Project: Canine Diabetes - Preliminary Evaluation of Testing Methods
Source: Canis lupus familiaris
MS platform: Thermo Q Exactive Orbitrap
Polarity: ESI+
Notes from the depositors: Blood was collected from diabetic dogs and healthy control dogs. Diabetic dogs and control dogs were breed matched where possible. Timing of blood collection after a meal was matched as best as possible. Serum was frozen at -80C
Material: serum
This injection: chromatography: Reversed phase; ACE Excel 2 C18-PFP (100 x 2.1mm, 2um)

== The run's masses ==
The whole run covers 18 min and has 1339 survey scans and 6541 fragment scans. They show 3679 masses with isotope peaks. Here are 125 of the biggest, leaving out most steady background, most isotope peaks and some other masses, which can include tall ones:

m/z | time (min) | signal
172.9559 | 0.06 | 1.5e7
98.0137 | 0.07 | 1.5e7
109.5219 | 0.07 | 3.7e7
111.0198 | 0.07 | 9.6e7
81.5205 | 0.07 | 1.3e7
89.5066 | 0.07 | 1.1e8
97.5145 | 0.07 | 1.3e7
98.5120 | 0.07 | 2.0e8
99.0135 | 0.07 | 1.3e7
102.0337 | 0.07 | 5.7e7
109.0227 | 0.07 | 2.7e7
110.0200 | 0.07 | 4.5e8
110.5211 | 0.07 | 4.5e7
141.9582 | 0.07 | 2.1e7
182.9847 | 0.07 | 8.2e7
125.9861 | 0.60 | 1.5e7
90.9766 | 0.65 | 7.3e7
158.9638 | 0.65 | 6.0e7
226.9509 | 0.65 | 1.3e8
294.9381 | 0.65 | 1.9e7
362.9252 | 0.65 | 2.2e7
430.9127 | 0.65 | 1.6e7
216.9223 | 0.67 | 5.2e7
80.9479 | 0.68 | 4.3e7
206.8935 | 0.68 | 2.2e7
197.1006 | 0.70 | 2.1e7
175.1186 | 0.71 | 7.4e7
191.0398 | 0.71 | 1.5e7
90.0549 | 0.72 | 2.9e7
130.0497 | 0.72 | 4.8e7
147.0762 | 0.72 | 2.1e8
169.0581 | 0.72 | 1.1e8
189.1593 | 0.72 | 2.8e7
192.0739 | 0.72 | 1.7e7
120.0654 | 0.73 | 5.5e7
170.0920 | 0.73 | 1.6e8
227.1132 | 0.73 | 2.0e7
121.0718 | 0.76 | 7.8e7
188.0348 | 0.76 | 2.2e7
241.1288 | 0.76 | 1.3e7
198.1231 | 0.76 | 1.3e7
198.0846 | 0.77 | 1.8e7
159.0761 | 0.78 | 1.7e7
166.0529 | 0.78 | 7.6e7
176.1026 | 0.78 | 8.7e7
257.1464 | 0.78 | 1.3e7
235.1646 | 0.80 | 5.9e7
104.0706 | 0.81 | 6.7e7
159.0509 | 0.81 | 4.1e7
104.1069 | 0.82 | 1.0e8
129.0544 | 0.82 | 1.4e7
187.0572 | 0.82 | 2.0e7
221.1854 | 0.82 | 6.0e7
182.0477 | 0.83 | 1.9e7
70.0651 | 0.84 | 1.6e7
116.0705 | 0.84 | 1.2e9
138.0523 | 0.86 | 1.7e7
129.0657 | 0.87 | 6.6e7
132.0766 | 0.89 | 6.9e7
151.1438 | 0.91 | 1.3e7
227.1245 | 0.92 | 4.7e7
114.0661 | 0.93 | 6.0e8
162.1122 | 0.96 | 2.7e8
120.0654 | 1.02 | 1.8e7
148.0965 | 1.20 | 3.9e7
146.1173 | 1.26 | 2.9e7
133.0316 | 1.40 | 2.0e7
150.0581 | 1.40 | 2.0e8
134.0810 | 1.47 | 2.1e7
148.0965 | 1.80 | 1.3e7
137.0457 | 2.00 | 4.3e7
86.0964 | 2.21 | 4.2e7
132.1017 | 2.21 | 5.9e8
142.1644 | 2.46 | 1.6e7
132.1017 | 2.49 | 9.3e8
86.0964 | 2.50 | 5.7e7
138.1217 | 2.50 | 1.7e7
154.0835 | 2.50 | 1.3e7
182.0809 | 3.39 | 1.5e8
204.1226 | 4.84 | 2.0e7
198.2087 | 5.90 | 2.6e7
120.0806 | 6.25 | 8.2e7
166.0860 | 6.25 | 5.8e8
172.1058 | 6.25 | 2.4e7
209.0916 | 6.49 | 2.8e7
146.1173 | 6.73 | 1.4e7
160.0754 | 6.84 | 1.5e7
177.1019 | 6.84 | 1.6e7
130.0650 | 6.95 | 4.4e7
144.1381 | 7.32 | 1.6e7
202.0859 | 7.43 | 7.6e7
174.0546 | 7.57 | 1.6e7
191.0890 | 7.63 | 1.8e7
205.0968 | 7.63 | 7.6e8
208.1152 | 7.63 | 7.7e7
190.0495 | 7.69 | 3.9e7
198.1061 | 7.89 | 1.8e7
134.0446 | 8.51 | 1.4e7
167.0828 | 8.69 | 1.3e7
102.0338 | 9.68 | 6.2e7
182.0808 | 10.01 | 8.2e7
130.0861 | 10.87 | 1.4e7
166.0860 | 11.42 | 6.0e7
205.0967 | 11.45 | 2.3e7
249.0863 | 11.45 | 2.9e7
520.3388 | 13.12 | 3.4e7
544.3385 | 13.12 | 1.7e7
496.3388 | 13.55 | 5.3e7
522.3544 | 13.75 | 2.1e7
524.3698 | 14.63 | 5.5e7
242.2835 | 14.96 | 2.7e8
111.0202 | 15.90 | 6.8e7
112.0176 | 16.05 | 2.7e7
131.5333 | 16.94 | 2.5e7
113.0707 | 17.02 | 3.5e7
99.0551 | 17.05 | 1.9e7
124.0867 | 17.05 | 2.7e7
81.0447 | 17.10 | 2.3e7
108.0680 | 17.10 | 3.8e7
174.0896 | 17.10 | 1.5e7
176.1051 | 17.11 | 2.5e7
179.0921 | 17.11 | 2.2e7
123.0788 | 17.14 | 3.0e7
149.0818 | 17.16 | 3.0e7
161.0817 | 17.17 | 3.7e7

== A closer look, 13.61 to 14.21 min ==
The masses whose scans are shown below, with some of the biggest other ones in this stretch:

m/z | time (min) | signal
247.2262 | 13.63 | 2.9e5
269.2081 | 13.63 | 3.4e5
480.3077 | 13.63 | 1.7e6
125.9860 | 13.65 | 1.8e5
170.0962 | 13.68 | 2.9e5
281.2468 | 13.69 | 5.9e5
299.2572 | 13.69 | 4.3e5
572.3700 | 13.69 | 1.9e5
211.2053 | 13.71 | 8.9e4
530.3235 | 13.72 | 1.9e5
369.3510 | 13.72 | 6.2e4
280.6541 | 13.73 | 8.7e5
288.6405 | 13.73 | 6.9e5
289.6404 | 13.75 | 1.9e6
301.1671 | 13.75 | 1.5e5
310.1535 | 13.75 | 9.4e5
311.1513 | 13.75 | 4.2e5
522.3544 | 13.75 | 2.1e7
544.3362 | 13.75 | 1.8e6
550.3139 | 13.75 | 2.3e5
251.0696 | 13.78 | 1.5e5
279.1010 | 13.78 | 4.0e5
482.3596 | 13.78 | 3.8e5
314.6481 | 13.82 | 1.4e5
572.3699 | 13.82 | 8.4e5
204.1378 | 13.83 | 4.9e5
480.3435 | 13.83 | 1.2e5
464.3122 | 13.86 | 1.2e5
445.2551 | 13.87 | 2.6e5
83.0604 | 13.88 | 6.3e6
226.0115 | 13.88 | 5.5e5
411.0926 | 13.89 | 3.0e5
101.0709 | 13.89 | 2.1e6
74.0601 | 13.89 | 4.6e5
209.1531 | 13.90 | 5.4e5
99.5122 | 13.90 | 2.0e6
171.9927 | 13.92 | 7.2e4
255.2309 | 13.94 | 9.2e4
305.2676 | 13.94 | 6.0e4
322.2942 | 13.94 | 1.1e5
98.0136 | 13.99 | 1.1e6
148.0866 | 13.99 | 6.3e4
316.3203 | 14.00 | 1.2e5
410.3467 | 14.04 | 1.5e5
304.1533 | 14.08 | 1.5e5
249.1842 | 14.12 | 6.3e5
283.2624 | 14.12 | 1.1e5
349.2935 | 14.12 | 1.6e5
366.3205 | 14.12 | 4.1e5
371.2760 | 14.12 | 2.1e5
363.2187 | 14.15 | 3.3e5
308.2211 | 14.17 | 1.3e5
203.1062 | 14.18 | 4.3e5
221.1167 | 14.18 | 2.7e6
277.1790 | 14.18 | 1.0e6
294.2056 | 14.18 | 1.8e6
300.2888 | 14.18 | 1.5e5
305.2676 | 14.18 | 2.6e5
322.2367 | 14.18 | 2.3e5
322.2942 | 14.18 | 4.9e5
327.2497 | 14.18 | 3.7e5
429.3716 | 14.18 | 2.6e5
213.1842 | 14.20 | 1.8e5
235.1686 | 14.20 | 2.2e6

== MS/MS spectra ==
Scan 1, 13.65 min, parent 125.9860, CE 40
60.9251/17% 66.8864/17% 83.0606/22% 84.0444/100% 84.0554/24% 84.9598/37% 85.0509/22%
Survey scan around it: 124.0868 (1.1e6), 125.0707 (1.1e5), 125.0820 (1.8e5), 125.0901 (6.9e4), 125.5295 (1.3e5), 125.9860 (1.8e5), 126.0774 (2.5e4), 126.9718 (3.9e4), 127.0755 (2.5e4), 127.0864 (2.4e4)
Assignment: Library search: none. No confident formula. The spectrum may be mixed.

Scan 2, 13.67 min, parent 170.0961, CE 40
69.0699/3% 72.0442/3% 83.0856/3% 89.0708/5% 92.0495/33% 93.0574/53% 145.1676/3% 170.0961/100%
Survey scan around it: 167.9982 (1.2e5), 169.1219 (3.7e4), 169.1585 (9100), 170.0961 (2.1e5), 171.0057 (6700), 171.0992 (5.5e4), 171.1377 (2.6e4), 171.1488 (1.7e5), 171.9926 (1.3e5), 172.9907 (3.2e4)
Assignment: The ion is C12H12N+. Estimated probability 1.00. Class: Benzene and substituted derivatives.
Peak formulas, by exact mass: 92.0495: C6H6N+ | 93.0574: C6H7N+• | 170.0961: C12H12N+ precursor

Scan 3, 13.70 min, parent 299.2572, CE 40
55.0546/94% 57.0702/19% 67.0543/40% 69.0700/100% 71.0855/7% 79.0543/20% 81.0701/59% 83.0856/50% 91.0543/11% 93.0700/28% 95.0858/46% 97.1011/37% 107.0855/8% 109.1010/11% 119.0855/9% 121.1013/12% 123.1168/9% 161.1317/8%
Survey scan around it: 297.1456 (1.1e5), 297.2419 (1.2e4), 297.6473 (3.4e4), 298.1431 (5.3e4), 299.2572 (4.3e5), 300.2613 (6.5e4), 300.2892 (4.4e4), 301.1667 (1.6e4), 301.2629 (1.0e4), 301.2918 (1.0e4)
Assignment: The ion is C18H35O3+. Estimated probability 1.00.
Peak formulas, by exact mass: 55.0546: C4H7+ | 57.0702: C4H9+ | 67.0543: C5H7+ | 69.0700: C5H9+ | 71.0855: C5H11+ | 79.0543: C6H7+ | 81.0701: C6H9+ | 83.0856: C6H11+ | 91.0543: C7H7+ | 93.0700: C7H9+ | 95.0858: C7H11+ | 97.1011: C7H13+ | 107.0855: C8H11+ | 109.1010: C8H13+ | 119.0855: C9H11+ | 121.1013: C9H13+ | 123.1168: C9H15+ | 161.1317: C12H17+

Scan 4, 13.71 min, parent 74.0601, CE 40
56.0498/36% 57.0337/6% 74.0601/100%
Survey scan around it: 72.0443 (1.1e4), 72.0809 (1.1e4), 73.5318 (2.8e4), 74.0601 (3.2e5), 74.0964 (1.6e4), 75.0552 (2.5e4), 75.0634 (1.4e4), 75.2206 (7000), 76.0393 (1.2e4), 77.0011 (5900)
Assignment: [M+H]+ of C3H7NO; best candidate, uncertain: Aminoacetone, CC(=O)CN. Estimated probability 0.52.
Peak formulas, by exact mass: 56.0498: C3H6N+ | 57.0337: C3H5O+ | 74.0601: C3H8NO+ precursor
Ranked candidates for C3H7NO [M+H]+: Aminoacetone, CC(=O)CN (52%) | not listed (48%)

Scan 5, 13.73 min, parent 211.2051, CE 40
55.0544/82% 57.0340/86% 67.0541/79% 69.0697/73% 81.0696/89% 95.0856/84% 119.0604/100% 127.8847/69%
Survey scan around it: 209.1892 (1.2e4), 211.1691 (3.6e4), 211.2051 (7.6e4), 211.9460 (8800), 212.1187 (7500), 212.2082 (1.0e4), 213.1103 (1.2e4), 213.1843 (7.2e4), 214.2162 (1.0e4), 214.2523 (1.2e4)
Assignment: The ion is C14H27O+. Estimated probability 0.98.
Peak formulas, by exact mass: 55.0544: C4H7+ | 57.0340: C3H5O+ | 67.0541: C5H7+ | 69.0697: C5H9+ | 81.0696: C6H9+ | 95.0856: C7H11+
Ranked candidates for C14H26O [M+H]+: 1,13-Tetradecadien-3-one, C=CCCCCCCCCCC(=O)CC (21%) | 12-methyltridec-2-enal, CC(C)CCCCCCCCC=CC=O (10%) | not listed (69%)

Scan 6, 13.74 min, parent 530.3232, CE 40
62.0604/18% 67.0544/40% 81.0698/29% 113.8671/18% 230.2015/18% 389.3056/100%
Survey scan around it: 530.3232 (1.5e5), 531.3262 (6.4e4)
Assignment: Lipid: LPE 22:4 (C27H48NO7P, [M+H]+).
Peak formulas, by exact mass: 62.0604: C2H8NO+ | 67.0544: C5H7+ | 81.0698: C6H9+ | 389.3056: C25H41O3+

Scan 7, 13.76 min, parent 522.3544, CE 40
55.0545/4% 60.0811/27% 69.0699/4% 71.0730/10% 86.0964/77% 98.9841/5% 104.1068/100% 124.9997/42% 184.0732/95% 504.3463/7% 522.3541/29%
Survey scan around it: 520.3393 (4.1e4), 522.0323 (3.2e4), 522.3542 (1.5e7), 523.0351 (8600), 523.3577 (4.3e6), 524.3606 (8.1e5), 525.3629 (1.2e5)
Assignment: lysophosphatidylcholine; LPC 18:1; C26H52NO7P; [M+H]+. Double-bond position and branching are not determined.
Peak formulas, by exact mass: 55.0545: C4H7+ | 60.0811: C3H10N+ | 86.0964: C5H12N+ | 98.9841: H4O4P+ | 104.1068: C5H14NO+ | 124.9997: C2H6O4P+ | 184.0732: C5H15NO4P+ | 504.3463: C26H51NO6P+ | 522.3541: C26H53NO7P+ precursor

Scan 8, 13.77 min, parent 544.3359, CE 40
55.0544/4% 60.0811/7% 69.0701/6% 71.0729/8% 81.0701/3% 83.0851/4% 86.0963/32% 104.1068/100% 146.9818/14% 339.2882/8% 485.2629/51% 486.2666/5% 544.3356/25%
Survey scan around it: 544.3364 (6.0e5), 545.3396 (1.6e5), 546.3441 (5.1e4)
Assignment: Comes out with scan 7, and the two masses fit one molecule, C26H52NO7P, as [M+H]+ there and [M+Na]+ here. LPC 18:1, C26H52NO7P, [M+Na]+ (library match). (lysophosphatidylcholine).
Peak formulas, by exact mass: 81.0701: C6H9+ | 83.0851: C6H11+ | 86.0963: C5H12N+ | 104.1068: C5H14NO+ | 146.9818: C2H5NaO4P+ | 339.2882: C21H39O3+ | 485.2629: C23H43NaO7P+ | 544.3356: C26H52NNaO7P+ precursor

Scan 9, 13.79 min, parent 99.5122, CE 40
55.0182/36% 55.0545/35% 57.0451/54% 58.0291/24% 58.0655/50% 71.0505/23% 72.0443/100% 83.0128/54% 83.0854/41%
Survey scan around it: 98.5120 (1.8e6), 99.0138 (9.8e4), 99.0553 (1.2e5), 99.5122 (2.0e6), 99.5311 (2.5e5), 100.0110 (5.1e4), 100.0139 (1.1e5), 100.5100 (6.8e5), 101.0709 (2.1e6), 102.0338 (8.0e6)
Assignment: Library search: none. No confident formula.

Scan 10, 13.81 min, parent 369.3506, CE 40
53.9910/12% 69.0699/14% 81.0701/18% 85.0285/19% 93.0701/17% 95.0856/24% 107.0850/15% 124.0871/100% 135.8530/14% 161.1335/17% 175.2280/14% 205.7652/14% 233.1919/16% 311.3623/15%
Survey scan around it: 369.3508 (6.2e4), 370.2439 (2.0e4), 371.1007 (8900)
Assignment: The ion is C27H45+. A better scan would help confirm this. Much of the strong signal is not assigned to this ion.

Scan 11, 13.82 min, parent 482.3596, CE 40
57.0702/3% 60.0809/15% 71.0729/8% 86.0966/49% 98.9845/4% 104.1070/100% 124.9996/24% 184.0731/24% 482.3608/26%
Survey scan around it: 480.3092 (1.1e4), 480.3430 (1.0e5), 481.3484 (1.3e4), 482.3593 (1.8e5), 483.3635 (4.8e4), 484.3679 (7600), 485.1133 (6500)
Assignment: Lipid LPC O-16:0 (C24H52NO6P, [M+H]+), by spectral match. The spectrum gives chain length, not branching or attachment site. (ether lysophosphatidylcholine).
Peak formulas, by exact mass: 57.0702: C4H9+ | 60.0809: C3H10N+ | 86.0966: C5H12N+ | 98.9845: H4O4P+ | 104.1070: C5H14NO+ | 124.9996: C2H6O4P+ | 184.0731: C5H15NO4P+ | 482.3608: C24H53NO6P+ precursor

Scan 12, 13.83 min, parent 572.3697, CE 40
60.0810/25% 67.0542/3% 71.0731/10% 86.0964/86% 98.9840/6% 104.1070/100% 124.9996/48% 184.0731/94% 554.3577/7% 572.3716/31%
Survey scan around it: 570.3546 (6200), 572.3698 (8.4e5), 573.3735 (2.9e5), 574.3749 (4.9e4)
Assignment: Fragments are those of a lysophosphatidylcholine. Mass fits LPC 22:4, C30H54NO7P, as [M+H]+. Double-bond position and branching are not determined.
Peak formulas, by exact mass: 60.0810: C3H10N+ | 86.0964: C5H12N+ | 98.9840: H4O4P+ | 104.1070: C5H14NO+ | 124.9996: C2H6O4P+ | 184.0731: C5H15NO4P+ | 572.3716: C30H55NO7P+ precursor

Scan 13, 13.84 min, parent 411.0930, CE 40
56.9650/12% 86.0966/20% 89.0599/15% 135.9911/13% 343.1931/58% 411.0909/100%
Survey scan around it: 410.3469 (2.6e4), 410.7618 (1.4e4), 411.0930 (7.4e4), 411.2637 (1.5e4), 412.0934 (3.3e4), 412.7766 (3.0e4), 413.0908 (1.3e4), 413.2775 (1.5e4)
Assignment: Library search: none. No confident formula.

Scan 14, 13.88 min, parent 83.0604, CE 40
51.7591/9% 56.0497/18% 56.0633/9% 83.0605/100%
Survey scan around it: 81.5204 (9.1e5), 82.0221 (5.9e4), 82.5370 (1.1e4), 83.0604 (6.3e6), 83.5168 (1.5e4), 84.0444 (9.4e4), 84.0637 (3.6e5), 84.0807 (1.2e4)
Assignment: The ion is C4H7N2+. A better scan would help confirm this.

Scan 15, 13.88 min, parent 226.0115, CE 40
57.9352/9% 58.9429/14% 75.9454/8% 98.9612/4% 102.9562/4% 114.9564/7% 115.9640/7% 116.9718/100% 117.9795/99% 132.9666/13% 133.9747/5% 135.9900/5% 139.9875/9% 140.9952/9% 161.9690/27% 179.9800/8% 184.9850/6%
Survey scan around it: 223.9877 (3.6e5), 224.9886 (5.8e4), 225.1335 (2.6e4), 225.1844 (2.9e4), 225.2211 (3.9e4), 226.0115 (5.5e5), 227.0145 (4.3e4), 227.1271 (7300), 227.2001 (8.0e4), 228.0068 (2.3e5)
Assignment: Reads as inorganic or metal-containing ion. Estimated probability 0.80.

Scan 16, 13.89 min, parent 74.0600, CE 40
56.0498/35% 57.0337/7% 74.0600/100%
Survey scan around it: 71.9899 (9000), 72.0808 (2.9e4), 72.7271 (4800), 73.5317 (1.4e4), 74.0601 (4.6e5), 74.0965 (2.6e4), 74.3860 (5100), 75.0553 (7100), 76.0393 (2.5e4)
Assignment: [M+H]+ of C3H7NO; best candidate, uncertain: Aminoacetone, CC(=O)CN. Estimated probability 0.52.
Peak formulas, by exact mass: 56.0498: C3H6N+ | 57.0337: C3H5O+ | 74.0600: C3H8NO+ precursor
Ranked candidates for C3H7NO [M+H]+: Aminoacetone, CC(=O)CN (52%) | not listed (48%)

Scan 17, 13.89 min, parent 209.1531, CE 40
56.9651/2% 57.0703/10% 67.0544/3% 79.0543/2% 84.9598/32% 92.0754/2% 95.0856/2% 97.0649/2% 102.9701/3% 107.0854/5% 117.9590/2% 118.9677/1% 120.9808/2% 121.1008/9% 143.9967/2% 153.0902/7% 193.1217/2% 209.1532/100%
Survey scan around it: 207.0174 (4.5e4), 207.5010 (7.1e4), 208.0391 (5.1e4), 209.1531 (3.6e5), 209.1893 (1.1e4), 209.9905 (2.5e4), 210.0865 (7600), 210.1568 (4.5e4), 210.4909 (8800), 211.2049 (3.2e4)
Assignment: Tentative composition C13H21O2+.

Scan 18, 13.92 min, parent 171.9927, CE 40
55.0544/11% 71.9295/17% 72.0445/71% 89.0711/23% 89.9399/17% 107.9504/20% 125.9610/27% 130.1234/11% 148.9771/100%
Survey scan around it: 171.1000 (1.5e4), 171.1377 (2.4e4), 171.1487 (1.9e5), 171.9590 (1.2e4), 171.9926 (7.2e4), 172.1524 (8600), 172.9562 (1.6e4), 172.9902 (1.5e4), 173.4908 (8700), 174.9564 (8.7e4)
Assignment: Reads as iron adduct ion (FeC4H8N2O2+). A better scan would help confirm this. Estimated probability 0.88.

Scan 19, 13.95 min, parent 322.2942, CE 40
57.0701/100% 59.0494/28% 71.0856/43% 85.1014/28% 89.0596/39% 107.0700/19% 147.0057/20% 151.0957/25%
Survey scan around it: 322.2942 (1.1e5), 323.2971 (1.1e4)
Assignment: C17H40NO4+; most likely C17H36O4 as [M+NH4]+. No structure assigned. Estimated probability 0.88. Class: Organooxygen compounds.
Peak formulas, by exact mass: 57.0701: C4H9+ | 59.0494: C3H7O+ | 71.0856: C5H11+ | 85.1014: C6H13+ | 107.0700: C4H11O3+ | 151.0957: C6H15O4+
Ranked candidates for C17H36O4 [M+NH4]+: 2-[2-(2-undecoxyethoxy)ethoxy]ethanol, CCCCCCCCCCCOCCOCCOCCO (47%) | not listed (53%)

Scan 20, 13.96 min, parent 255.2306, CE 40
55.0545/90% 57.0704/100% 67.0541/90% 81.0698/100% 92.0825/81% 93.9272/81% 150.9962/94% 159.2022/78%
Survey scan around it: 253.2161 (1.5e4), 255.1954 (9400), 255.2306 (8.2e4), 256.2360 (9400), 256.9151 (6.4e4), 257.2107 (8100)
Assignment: Tentative composition C16H31O2+. Estimated probability 0.71.
Peak formulas, by exact mass: 55.0545: C4H7+ | 57.0704: C4H9+ | 67.0541: C5H7+ | 81.0698: C6H9+

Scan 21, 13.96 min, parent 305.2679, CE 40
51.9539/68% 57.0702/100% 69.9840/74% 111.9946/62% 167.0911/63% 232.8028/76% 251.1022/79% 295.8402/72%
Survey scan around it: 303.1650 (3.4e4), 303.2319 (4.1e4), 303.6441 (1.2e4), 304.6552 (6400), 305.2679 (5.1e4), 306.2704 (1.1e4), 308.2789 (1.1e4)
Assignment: The ion is C17H37O4+. This ion alone may not settle the call. Much of the strong signal is not assigned to this ion.

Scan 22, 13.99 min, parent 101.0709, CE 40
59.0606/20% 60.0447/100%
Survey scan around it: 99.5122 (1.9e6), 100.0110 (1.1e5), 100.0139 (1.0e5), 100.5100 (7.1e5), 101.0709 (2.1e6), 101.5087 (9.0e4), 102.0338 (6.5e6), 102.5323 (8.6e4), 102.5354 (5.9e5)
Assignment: The ion is C4H9N2O+. Estimated probability 1.00.
Peak formulas, by exact mass: 59.0606: C2H7N2+ | 60.0447: C2H6NO+

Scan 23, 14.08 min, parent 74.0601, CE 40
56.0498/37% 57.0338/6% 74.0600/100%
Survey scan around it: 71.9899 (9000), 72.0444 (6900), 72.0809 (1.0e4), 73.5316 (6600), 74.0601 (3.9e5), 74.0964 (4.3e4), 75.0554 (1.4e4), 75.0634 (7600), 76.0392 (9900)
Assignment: C3H8NO+; most likely C3H7NO as [M+H]+. No structure assigned. Estimated probability 0.95.
Peak formulas, by exact mass: 56.0498: C3H6N+ | 57.0338: C3H5O+ | 74.0600: C3H8NO+ precursor
Ranked candidates for C3H7NO [M+H]+: Aminoacetone, CC(=O)CN (27%) | Acetone oxime, CC(C)=NO (6%) | N-Methylacetamide, CNC(C)=O (3%) | 3-Aminopropanal, NCCC=O (3%) | not listed (61%)

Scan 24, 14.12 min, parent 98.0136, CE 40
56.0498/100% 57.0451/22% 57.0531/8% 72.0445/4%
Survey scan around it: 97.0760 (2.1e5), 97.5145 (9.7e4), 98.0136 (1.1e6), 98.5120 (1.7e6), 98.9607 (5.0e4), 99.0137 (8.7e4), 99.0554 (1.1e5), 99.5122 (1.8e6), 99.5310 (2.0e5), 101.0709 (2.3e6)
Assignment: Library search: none. No confident formula. The spectrum may be mixed.

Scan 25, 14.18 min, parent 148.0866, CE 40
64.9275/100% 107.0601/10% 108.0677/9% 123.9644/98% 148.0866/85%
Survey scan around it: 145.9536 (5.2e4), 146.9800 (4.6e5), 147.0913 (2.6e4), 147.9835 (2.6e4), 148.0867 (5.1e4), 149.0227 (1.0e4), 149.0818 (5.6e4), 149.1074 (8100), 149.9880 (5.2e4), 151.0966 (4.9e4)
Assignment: Reads as inorganic or metal-containing ion. Estimated probability 0.80.

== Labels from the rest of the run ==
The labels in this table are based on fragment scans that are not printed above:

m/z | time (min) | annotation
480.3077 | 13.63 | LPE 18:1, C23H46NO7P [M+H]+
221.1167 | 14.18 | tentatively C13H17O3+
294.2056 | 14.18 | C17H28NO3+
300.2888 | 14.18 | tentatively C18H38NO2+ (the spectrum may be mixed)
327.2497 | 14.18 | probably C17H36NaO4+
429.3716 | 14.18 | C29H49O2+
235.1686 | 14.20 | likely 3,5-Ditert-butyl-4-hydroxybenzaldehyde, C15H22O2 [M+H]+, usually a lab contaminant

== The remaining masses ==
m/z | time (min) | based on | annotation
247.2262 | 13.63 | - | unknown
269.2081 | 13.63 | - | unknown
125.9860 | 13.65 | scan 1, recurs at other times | unknown (perhaps background, or a peak's tail)
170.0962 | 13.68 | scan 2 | C12H12N+
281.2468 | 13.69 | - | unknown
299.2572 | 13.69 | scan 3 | C18H35O3+
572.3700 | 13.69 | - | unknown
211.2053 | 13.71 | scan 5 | C14H27O+
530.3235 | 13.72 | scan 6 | LPE 22:4, C27H48NO7P [M+H]+
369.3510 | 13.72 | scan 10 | probably C27H45+ (the spectrum may be mixed)
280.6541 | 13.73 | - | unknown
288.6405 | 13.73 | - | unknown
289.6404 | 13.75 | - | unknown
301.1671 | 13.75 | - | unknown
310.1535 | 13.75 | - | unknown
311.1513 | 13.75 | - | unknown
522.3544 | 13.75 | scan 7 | LPC 18:1, C26H52NO7P [M+H]+
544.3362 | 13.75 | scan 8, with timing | probably [M+Na]+ of the molecule that gives 522.3544 (LPC 18:1)
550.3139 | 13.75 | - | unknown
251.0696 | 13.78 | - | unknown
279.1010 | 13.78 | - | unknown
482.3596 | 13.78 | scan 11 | putatively LPC O-16:0, C24H52NO6P [M+H]+
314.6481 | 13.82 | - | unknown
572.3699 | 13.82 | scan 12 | LPC 22:4, C30H54NO7P [M+H]+
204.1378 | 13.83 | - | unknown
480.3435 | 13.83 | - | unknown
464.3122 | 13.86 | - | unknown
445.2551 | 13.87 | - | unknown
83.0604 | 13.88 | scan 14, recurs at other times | probably C4H7N2+ (perhaps background, or a peak's tail)
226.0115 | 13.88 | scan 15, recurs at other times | probably an inorganic or metal-containing ion (perhaps background, or a peak's tail)
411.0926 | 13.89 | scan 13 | unknown
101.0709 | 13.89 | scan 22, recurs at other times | C4H9N2O+ (perhaps background, or a peak's tail)
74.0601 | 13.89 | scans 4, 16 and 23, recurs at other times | tentatively Aminoacetone, C3H7NO [M+H]+ (perhaps background, or a peak's tail)
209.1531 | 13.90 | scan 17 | tentatively C13H21O2+
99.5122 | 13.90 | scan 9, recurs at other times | unknown (perhaps background, or a peak's tail)
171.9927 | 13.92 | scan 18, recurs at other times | probably an iron adduct ion (perhaps background, or a peak's tail)
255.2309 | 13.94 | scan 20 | tentatively C16H31O2+
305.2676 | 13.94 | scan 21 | probably C17H37O4+ (the spectrum may be mixed)
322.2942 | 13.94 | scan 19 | probably C17H36O4 [M+NH4]+
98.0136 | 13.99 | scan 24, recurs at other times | unknown (perhaps background, or a peak's tail)
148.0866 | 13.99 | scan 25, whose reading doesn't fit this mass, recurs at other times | unknown (perhaps background, or a peak's tail)
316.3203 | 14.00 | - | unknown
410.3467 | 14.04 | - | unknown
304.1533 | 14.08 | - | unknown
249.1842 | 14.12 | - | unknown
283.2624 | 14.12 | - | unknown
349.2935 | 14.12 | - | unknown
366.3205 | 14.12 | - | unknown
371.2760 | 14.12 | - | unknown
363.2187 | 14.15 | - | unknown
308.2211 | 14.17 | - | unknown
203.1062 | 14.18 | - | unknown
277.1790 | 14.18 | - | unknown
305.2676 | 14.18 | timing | probably [M+H]+ of the molecule that gives 327.2497 (C17H36O4)
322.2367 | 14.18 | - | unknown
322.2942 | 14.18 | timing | probably [M+NH4]+ of the molecule that gives 327.2497 (C17H36O4)
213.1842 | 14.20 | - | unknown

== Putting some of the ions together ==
- At 13.75 min, 2 masses probably come from one molecule, LPC 18:1 (C26H52NO7P): 522.3544 [M+H]+ and 544.3362 [M+Na]+.
- At 14.18 min, 3 masses probably come from one molecule, C17H36O4: 327.2497 [M+Na]+, 305.2676 [M+H]+ and 322.2942 [M+NH4]+.